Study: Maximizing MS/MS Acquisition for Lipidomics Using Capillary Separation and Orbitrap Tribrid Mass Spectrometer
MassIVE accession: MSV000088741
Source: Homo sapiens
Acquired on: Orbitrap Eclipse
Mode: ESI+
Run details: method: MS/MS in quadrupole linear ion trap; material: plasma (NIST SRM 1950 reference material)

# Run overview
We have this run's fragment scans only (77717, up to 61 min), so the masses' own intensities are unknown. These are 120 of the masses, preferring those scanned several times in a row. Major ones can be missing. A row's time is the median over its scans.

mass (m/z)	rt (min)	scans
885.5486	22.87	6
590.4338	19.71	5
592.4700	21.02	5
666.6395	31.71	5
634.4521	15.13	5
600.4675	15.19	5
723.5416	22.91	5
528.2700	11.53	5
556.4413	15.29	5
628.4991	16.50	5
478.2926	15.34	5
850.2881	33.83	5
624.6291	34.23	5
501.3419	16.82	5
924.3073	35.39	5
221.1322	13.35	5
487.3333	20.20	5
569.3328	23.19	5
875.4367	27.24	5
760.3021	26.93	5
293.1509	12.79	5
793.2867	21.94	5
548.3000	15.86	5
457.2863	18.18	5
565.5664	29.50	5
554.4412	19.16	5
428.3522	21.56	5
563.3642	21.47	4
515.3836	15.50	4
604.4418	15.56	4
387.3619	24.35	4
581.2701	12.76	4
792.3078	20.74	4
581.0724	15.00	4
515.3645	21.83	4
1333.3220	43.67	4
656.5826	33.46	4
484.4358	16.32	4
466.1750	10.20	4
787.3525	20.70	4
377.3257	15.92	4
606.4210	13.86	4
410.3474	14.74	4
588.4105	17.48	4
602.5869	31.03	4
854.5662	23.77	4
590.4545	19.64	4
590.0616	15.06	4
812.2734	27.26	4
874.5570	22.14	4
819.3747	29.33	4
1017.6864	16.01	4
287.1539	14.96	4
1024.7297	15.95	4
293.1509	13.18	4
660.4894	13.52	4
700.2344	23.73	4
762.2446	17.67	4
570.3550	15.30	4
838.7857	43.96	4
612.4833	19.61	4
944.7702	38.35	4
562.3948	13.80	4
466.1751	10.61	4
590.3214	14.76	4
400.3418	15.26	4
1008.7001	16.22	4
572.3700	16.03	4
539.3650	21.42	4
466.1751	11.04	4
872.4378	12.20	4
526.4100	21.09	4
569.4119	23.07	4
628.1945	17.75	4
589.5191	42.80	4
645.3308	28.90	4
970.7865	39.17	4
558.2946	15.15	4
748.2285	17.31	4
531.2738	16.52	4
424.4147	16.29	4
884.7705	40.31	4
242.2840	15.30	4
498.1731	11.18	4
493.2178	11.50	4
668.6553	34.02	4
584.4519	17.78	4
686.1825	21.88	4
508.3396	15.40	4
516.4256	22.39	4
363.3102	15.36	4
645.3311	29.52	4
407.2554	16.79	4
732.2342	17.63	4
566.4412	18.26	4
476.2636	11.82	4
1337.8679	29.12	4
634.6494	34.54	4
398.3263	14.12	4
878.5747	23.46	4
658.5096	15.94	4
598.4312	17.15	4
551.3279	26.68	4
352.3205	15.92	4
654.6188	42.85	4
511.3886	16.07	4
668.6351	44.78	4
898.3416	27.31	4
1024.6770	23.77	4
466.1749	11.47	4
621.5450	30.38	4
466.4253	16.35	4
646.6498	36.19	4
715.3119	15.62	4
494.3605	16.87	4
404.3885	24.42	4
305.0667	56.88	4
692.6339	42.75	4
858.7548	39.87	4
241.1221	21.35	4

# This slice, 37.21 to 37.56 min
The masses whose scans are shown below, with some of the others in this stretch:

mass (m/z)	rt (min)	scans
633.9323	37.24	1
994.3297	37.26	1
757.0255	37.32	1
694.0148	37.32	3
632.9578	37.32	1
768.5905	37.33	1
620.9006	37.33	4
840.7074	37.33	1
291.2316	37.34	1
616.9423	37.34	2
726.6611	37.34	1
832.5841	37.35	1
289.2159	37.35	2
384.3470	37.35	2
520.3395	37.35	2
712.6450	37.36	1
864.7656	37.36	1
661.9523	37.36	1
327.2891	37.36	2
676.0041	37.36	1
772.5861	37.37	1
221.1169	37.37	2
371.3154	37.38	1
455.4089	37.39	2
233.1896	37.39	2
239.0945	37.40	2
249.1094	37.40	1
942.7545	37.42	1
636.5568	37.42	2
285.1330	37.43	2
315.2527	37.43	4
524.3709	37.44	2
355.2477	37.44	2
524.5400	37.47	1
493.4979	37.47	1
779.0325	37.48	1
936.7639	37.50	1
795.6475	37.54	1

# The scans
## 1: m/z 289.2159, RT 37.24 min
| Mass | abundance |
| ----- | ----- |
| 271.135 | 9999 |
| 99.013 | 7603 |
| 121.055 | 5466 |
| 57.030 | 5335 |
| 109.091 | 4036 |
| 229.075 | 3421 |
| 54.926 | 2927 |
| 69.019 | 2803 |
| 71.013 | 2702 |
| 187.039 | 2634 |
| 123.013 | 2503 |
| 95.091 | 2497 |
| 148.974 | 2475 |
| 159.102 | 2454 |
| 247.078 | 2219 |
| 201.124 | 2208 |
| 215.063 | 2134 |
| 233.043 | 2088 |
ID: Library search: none. No confident formula.

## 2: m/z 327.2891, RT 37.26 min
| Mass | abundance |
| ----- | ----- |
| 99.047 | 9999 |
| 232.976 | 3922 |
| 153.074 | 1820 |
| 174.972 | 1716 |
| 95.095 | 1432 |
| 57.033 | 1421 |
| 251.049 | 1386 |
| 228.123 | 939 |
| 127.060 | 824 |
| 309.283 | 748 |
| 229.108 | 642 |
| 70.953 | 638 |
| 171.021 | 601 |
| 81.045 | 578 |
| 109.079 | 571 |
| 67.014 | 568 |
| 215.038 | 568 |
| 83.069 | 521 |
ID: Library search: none. No confident formula.

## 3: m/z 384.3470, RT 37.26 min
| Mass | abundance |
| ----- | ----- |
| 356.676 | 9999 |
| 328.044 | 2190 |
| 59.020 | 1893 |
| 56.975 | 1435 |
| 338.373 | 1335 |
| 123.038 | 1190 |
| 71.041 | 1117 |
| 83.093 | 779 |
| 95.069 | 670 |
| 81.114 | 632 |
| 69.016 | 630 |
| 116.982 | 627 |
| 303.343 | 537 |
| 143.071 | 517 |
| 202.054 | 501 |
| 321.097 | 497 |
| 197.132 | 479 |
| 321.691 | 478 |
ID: Ion formula probably C23H46NO3+. Some main peaks are unassigned, so the spectrum may be mixed.

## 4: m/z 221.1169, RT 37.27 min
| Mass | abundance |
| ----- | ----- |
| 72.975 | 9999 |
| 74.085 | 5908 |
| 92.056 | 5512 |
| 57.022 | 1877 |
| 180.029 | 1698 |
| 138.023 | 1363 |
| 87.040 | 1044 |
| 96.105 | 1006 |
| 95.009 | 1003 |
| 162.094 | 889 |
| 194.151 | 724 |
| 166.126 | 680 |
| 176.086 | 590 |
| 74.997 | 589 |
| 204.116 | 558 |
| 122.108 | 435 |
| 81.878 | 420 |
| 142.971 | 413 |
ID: Ion formula probably C13H17O3+. Possibly formed in the source. Some main peaks are unassigned, so the spectrum may be mixed.

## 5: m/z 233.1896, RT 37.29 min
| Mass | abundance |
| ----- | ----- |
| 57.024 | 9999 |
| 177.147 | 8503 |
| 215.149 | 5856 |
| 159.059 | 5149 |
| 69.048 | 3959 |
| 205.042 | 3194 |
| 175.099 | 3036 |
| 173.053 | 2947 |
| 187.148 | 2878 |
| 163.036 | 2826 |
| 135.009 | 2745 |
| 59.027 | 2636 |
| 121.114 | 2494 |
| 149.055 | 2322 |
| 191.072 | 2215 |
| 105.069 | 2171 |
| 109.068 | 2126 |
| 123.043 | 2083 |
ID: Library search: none. No confident formula. Neutral losses: C2H6O to 187.148.

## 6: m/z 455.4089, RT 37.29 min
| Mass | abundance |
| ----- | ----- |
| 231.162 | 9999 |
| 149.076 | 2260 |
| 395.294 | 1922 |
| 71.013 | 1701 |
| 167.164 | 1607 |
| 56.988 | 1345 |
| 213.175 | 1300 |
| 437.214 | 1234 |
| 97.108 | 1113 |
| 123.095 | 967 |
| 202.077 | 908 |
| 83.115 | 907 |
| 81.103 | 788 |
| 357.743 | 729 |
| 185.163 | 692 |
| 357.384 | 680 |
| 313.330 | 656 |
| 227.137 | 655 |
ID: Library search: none. No confident formula.

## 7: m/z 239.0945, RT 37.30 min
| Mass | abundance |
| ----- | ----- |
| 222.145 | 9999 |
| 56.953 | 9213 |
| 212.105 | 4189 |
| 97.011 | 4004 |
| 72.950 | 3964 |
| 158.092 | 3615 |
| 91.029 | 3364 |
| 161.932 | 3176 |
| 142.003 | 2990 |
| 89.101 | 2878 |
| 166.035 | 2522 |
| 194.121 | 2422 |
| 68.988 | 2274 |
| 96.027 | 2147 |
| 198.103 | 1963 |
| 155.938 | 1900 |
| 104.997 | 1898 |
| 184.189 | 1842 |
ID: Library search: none. No confident formula.

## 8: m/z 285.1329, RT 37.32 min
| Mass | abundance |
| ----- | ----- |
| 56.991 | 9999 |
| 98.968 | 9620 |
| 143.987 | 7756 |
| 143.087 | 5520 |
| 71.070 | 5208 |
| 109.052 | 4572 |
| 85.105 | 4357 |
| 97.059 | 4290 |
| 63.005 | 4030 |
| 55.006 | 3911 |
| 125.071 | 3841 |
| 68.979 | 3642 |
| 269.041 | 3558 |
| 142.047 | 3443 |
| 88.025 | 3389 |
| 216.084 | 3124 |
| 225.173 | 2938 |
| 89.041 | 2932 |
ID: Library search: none. No confident formula.

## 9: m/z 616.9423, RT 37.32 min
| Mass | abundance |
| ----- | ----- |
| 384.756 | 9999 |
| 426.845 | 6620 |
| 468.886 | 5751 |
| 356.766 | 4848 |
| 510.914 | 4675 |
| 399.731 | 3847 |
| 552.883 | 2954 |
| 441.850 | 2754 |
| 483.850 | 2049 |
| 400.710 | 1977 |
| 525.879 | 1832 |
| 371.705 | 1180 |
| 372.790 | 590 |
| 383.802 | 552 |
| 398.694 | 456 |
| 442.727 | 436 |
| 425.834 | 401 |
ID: Likely inorganic or metal-containing ion.

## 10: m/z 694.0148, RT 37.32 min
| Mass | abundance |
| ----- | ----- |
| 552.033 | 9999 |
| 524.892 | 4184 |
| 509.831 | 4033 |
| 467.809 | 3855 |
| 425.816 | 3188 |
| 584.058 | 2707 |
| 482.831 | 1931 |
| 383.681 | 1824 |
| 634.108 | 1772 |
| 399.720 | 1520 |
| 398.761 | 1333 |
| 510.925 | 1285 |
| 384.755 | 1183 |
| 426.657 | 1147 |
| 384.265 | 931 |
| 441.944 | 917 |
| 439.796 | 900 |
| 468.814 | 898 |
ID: Likely inorganic or metal-containing ion.

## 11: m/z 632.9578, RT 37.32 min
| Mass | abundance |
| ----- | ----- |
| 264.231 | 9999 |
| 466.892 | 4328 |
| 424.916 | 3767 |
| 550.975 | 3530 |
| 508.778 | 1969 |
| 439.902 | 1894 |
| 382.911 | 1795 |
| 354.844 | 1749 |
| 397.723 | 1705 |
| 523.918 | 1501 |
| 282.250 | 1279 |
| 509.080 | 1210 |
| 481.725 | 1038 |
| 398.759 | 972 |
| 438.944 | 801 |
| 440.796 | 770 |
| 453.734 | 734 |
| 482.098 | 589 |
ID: Likely inorganic or metal-containing ion.

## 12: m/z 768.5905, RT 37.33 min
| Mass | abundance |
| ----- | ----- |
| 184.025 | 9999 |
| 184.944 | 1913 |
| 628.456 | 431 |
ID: Ion formula probably C44H83NO7P+.

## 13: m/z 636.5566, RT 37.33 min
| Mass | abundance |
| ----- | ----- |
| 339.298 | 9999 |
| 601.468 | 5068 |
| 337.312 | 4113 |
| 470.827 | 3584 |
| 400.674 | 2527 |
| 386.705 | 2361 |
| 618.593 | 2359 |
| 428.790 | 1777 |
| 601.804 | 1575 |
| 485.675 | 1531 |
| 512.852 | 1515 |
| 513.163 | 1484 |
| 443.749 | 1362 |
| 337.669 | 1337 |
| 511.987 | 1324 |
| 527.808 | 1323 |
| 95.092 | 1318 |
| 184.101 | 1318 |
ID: Ion formula probably C39H74NO5+. A better scan would help confirm this. Some main peaks are unassigned, so the spectrum may be mixed.

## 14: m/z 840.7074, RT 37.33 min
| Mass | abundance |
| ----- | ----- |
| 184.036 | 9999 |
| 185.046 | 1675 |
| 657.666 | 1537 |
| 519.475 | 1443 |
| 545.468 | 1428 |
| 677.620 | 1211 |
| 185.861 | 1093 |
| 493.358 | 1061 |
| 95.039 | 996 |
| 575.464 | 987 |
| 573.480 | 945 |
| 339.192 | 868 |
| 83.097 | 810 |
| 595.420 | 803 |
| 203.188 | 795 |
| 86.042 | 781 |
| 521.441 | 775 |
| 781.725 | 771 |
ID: Ion formula probably C53H94NO6+.
Peaks: 677.620: C47H81O2+; 575.464: C36H63O5+; 519.475: C34H63O3+; 185.046: C11H7NO2+•; 184.036: C8H8O5+•

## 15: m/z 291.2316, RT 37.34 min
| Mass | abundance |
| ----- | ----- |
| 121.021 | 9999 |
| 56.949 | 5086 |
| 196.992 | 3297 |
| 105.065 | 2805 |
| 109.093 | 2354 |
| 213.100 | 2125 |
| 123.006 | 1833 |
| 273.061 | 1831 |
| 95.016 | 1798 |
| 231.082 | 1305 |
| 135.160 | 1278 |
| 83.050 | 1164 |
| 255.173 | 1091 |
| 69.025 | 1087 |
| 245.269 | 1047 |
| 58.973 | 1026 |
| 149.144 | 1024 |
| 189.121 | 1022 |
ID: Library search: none. No confident formula.

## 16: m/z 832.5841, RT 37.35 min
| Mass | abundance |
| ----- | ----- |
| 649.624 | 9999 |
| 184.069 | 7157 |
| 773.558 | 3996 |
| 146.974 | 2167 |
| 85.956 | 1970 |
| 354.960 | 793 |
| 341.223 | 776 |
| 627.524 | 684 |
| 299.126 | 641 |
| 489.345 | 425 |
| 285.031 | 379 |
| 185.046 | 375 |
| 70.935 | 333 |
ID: Ion formula probably C48H83NO8P+.

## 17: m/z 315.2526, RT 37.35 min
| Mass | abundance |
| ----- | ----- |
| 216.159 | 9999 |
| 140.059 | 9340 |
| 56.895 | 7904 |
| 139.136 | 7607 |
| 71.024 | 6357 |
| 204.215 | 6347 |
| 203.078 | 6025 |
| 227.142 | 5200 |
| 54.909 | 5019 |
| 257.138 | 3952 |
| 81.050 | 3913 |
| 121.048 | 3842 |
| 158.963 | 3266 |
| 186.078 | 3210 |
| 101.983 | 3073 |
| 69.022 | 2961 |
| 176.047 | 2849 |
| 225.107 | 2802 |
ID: Ion formula C18H35O4+; adduct and structure open. A better scan would help confirm this. Some main peaks are unassigned, so the spectrum may be mixed.

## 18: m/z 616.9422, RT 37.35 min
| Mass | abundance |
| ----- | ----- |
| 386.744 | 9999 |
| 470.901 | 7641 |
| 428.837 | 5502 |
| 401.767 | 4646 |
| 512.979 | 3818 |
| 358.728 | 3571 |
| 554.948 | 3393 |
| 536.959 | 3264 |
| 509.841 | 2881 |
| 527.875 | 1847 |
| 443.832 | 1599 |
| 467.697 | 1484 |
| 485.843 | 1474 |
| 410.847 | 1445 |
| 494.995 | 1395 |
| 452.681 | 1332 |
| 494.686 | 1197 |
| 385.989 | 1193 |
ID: Likely inorganic or metal-containing ion.

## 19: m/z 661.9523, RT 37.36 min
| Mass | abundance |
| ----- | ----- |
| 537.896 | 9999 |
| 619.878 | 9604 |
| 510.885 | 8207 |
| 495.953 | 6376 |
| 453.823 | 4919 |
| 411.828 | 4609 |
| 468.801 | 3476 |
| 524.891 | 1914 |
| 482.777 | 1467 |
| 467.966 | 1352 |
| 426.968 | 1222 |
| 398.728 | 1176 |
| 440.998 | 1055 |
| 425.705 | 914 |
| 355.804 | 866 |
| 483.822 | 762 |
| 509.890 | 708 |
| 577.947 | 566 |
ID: Likely inorganic or metal-containing ion.

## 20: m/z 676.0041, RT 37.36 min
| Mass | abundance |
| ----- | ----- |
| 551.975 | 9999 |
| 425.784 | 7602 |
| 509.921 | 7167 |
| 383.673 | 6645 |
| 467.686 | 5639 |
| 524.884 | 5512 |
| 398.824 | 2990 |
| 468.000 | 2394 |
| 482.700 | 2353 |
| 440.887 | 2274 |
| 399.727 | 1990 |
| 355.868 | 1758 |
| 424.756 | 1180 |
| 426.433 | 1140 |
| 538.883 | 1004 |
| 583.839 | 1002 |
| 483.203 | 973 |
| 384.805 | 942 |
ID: Likely inorganic or metal-containing ion.

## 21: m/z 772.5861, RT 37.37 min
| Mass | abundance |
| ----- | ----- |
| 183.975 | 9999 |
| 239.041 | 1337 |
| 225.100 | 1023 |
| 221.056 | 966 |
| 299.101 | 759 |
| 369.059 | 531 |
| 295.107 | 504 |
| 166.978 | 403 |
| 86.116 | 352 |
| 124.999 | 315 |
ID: Ion formula C43H83NO8P+; adduct and structure open. A better scan would help confirm this.

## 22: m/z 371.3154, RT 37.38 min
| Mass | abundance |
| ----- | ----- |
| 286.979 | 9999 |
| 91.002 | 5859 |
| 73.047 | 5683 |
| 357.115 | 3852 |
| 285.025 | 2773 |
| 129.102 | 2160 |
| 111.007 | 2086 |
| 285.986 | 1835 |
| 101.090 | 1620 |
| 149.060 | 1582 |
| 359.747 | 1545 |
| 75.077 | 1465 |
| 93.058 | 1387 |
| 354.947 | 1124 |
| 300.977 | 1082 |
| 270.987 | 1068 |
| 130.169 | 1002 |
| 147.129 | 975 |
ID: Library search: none. No confident formula.

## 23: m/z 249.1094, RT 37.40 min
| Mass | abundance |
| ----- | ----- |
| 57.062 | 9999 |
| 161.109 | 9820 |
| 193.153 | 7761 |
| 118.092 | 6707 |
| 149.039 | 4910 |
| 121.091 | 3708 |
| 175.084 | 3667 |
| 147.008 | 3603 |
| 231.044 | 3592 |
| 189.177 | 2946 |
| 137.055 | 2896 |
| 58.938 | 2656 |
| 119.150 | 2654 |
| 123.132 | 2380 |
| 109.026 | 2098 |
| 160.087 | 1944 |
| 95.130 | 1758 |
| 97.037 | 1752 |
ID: Ion formula probably C12H18NaO4+. Another ion of the same compound would help confirm this. Some main peaks are unassigned, so the spectrum may be mixed.

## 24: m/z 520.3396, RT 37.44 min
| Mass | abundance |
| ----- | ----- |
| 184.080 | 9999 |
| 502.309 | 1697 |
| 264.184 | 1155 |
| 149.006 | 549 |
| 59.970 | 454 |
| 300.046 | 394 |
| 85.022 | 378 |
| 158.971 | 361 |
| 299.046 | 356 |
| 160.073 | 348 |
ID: Ion formula probably C26H51NO7P+.

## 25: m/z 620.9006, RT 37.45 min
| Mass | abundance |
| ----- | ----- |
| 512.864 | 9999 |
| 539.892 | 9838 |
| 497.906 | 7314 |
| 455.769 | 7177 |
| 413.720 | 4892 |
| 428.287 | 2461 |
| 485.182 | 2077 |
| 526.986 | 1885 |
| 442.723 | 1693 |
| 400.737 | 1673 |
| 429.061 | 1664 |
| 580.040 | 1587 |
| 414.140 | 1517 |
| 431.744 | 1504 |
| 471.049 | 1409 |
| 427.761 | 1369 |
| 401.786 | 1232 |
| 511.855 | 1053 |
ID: Likely inorganic or metal-containing ion.

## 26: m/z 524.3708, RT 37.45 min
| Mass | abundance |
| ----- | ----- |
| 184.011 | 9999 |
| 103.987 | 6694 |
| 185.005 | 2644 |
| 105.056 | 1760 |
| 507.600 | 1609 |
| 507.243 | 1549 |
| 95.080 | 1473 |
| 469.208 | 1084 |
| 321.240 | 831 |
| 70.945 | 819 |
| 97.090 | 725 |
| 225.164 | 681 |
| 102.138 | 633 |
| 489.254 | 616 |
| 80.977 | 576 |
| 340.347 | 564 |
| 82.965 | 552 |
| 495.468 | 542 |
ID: Ion formula probably C26H55NO7P+. A better scan would help confirm this. Some main peaks are unassigned, so the spectrum may be mixed.

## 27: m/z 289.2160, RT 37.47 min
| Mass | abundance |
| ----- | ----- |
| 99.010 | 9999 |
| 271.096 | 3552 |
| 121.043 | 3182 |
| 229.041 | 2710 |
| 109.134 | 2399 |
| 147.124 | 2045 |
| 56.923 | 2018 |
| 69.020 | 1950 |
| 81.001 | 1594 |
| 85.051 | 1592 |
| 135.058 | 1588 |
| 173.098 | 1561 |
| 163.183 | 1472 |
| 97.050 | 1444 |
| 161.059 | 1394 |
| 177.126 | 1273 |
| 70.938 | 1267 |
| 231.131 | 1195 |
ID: Ion formula probably C19H29O2+. Some main peaks are unassigned, so the spectrum may be mixed.

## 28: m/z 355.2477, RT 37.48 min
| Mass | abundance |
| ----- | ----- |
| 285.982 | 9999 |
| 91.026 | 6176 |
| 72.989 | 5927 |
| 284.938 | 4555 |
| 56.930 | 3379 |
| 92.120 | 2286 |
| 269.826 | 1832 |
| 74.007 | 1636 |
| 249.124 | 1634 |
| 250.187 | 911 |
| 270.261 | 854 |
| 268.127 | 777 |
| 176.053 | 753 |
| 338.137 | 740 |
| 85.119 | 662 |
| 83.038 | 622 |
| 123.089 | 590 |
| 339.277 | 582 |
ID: Likely siloxane background ion. A better scan would help confirm this.

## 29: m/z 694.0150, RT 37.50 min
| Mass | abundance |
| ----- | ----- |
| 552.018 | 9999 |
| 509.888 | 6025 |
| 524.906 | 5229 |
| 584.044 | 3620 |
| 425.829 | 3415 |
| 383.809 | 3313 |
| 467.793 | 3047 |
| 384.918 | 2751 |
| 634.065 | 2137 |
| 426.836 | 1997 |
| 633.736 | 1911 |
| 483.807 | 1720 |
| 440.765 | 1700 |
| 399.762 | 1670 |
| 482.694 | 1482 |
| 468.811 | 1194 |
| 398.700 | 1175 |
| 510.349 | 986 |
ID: Likely inorganic or metal-containing ion.

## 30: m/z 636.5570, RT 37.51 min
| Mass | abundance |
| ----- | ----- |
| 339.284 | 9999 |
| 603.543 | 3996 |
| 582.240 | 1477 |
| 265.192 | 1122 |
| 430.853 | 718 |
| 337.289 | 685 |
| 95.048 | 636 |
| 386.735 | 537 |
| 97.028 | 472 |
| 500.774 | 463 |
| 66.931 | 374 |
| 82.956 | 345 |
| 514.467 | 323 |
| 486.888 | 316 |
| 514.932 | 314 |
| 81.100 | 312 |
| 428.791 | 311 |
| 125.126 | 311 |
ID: Ion formula probably C39H74NO5+. Some main peaks are unassigned, so the spectrum may be mixed.

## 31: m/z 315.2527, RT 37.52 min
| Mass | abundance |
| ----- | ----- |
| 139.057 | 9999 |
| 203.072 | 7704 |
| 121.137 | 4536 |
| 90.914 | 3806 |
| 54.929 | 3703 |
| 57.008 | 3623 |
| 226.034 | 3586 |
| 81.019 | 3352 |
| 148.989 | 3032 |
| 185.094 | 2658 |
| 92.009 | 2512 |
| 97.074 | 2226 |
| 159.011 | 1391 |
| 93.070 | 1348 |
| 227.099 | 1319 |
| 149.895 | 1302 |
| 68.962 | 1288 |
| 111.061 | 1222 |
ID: Ion formula C18H35O4+; adduct and structure open. A better scan would help confirm this. Some main peaks are unassigned, so the spectrum may be mixed.

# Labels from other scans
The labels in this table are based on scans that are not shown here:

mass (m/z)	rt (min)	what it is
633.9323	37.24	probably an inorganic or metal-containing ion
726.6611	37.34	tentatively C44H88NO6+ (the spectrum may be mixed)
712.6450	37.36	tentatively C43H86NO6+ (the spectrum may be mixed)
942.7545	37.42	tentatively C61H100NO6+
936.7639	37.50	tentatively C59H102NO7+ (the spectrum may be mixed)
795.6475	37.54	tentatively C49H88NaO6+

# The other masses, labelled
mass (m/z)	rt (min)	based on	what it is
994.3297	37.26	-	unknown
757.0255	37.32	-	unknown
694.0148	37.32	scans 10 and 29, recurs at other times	probably an inorganic or metal-containing ion (perhaps background, or a peak's tail)
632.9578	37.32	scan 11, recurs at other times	probably an inorganic or metal-containing ion (perhaps background, or a peak's tail)
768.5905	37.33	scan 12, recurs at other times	tentatively C44H83NO7P+ (perhaps background, or a peak's tail)
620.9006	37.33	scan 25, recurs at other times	probably an inorganic or metal-containing ion (perhaps background, or a peak's tail)
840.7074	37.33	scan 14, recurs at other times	tentatively C53H94NO6+ (perhaps background, or a peak's tail)
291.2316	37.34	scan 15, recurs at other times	unknown (perhaps background, or a peak's tail)
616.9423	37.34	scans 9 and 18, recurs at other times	probably an inorganic or metal-containing ion (perhaps background, or a peak's tail)
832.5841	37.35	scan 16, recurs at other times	tentatively C48H83NO8P+ (perhaps background, or a peak's tail)
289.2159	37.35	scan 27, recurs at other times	tentatively C19H29O2+ (the spectrum may be mixed) (perhaps background, or a peak's tail)
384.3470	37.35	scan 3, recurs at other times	tentatively C23H46NO3+ (the spectrum may be mixed) (perhaps background, or a peak's tail)
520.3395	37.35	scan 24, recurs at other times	tentatively C26H51NO7P+ (perhaps background, or a peak's tail)
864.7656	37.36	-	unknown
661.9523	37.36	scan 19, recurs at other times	probably an inorganic or metal-containing ion (perhaps background, or a peak's tail)
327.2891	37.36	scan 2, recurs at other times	unknown (perhaps background, or a peak's tail)
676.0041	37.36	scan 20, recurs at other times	probably an inorganic or metal-containing ion (perhaps background, or a peak's tail)
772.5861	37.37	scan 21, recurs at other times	probably C43H83NO8P+ (perhaps background, or a peak's tail)
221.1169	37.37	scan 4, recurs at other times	tentatively C13H17O3+ (the spectrum may be mixed) (perhaps background, or a peak's tail)
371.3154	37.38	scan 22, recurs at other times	unknown (perhaps background, or a peak's tail)
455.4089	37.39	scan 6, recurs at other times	unknown (perhaps background, or a peak's tail)
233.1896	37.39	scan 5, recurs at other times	unknown (perhaps background, or a peak's tail)
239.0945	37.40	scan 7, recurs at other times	unknown (perhaps background, or a peak's tail)
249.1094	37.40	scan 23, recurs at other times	tentatively C12H18NaO4+ (the spectrum may be mixed) (perhaps background, or a peak's tail)
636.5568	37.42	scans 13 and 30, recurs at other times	tentatively C39H74NO5+ (the spectrum may be mixed) (perhaps background, or a peak's tail)
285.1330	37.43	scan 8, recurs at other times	unknown (perhaps background, or a peak's tail)
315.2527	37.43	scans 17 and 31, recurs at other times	probably C18H35O4+ (the spectrum may be mixed) (perhaps background, or a peak's tail)
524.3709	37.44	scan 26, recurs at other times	tentatively C26H55NO7P+ (the spectrum may be mixed) (perhaps background, or a peak's tail)
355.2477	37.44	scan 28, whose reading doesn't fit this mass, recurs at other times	unknown (perhaps background, or a peak's tail)
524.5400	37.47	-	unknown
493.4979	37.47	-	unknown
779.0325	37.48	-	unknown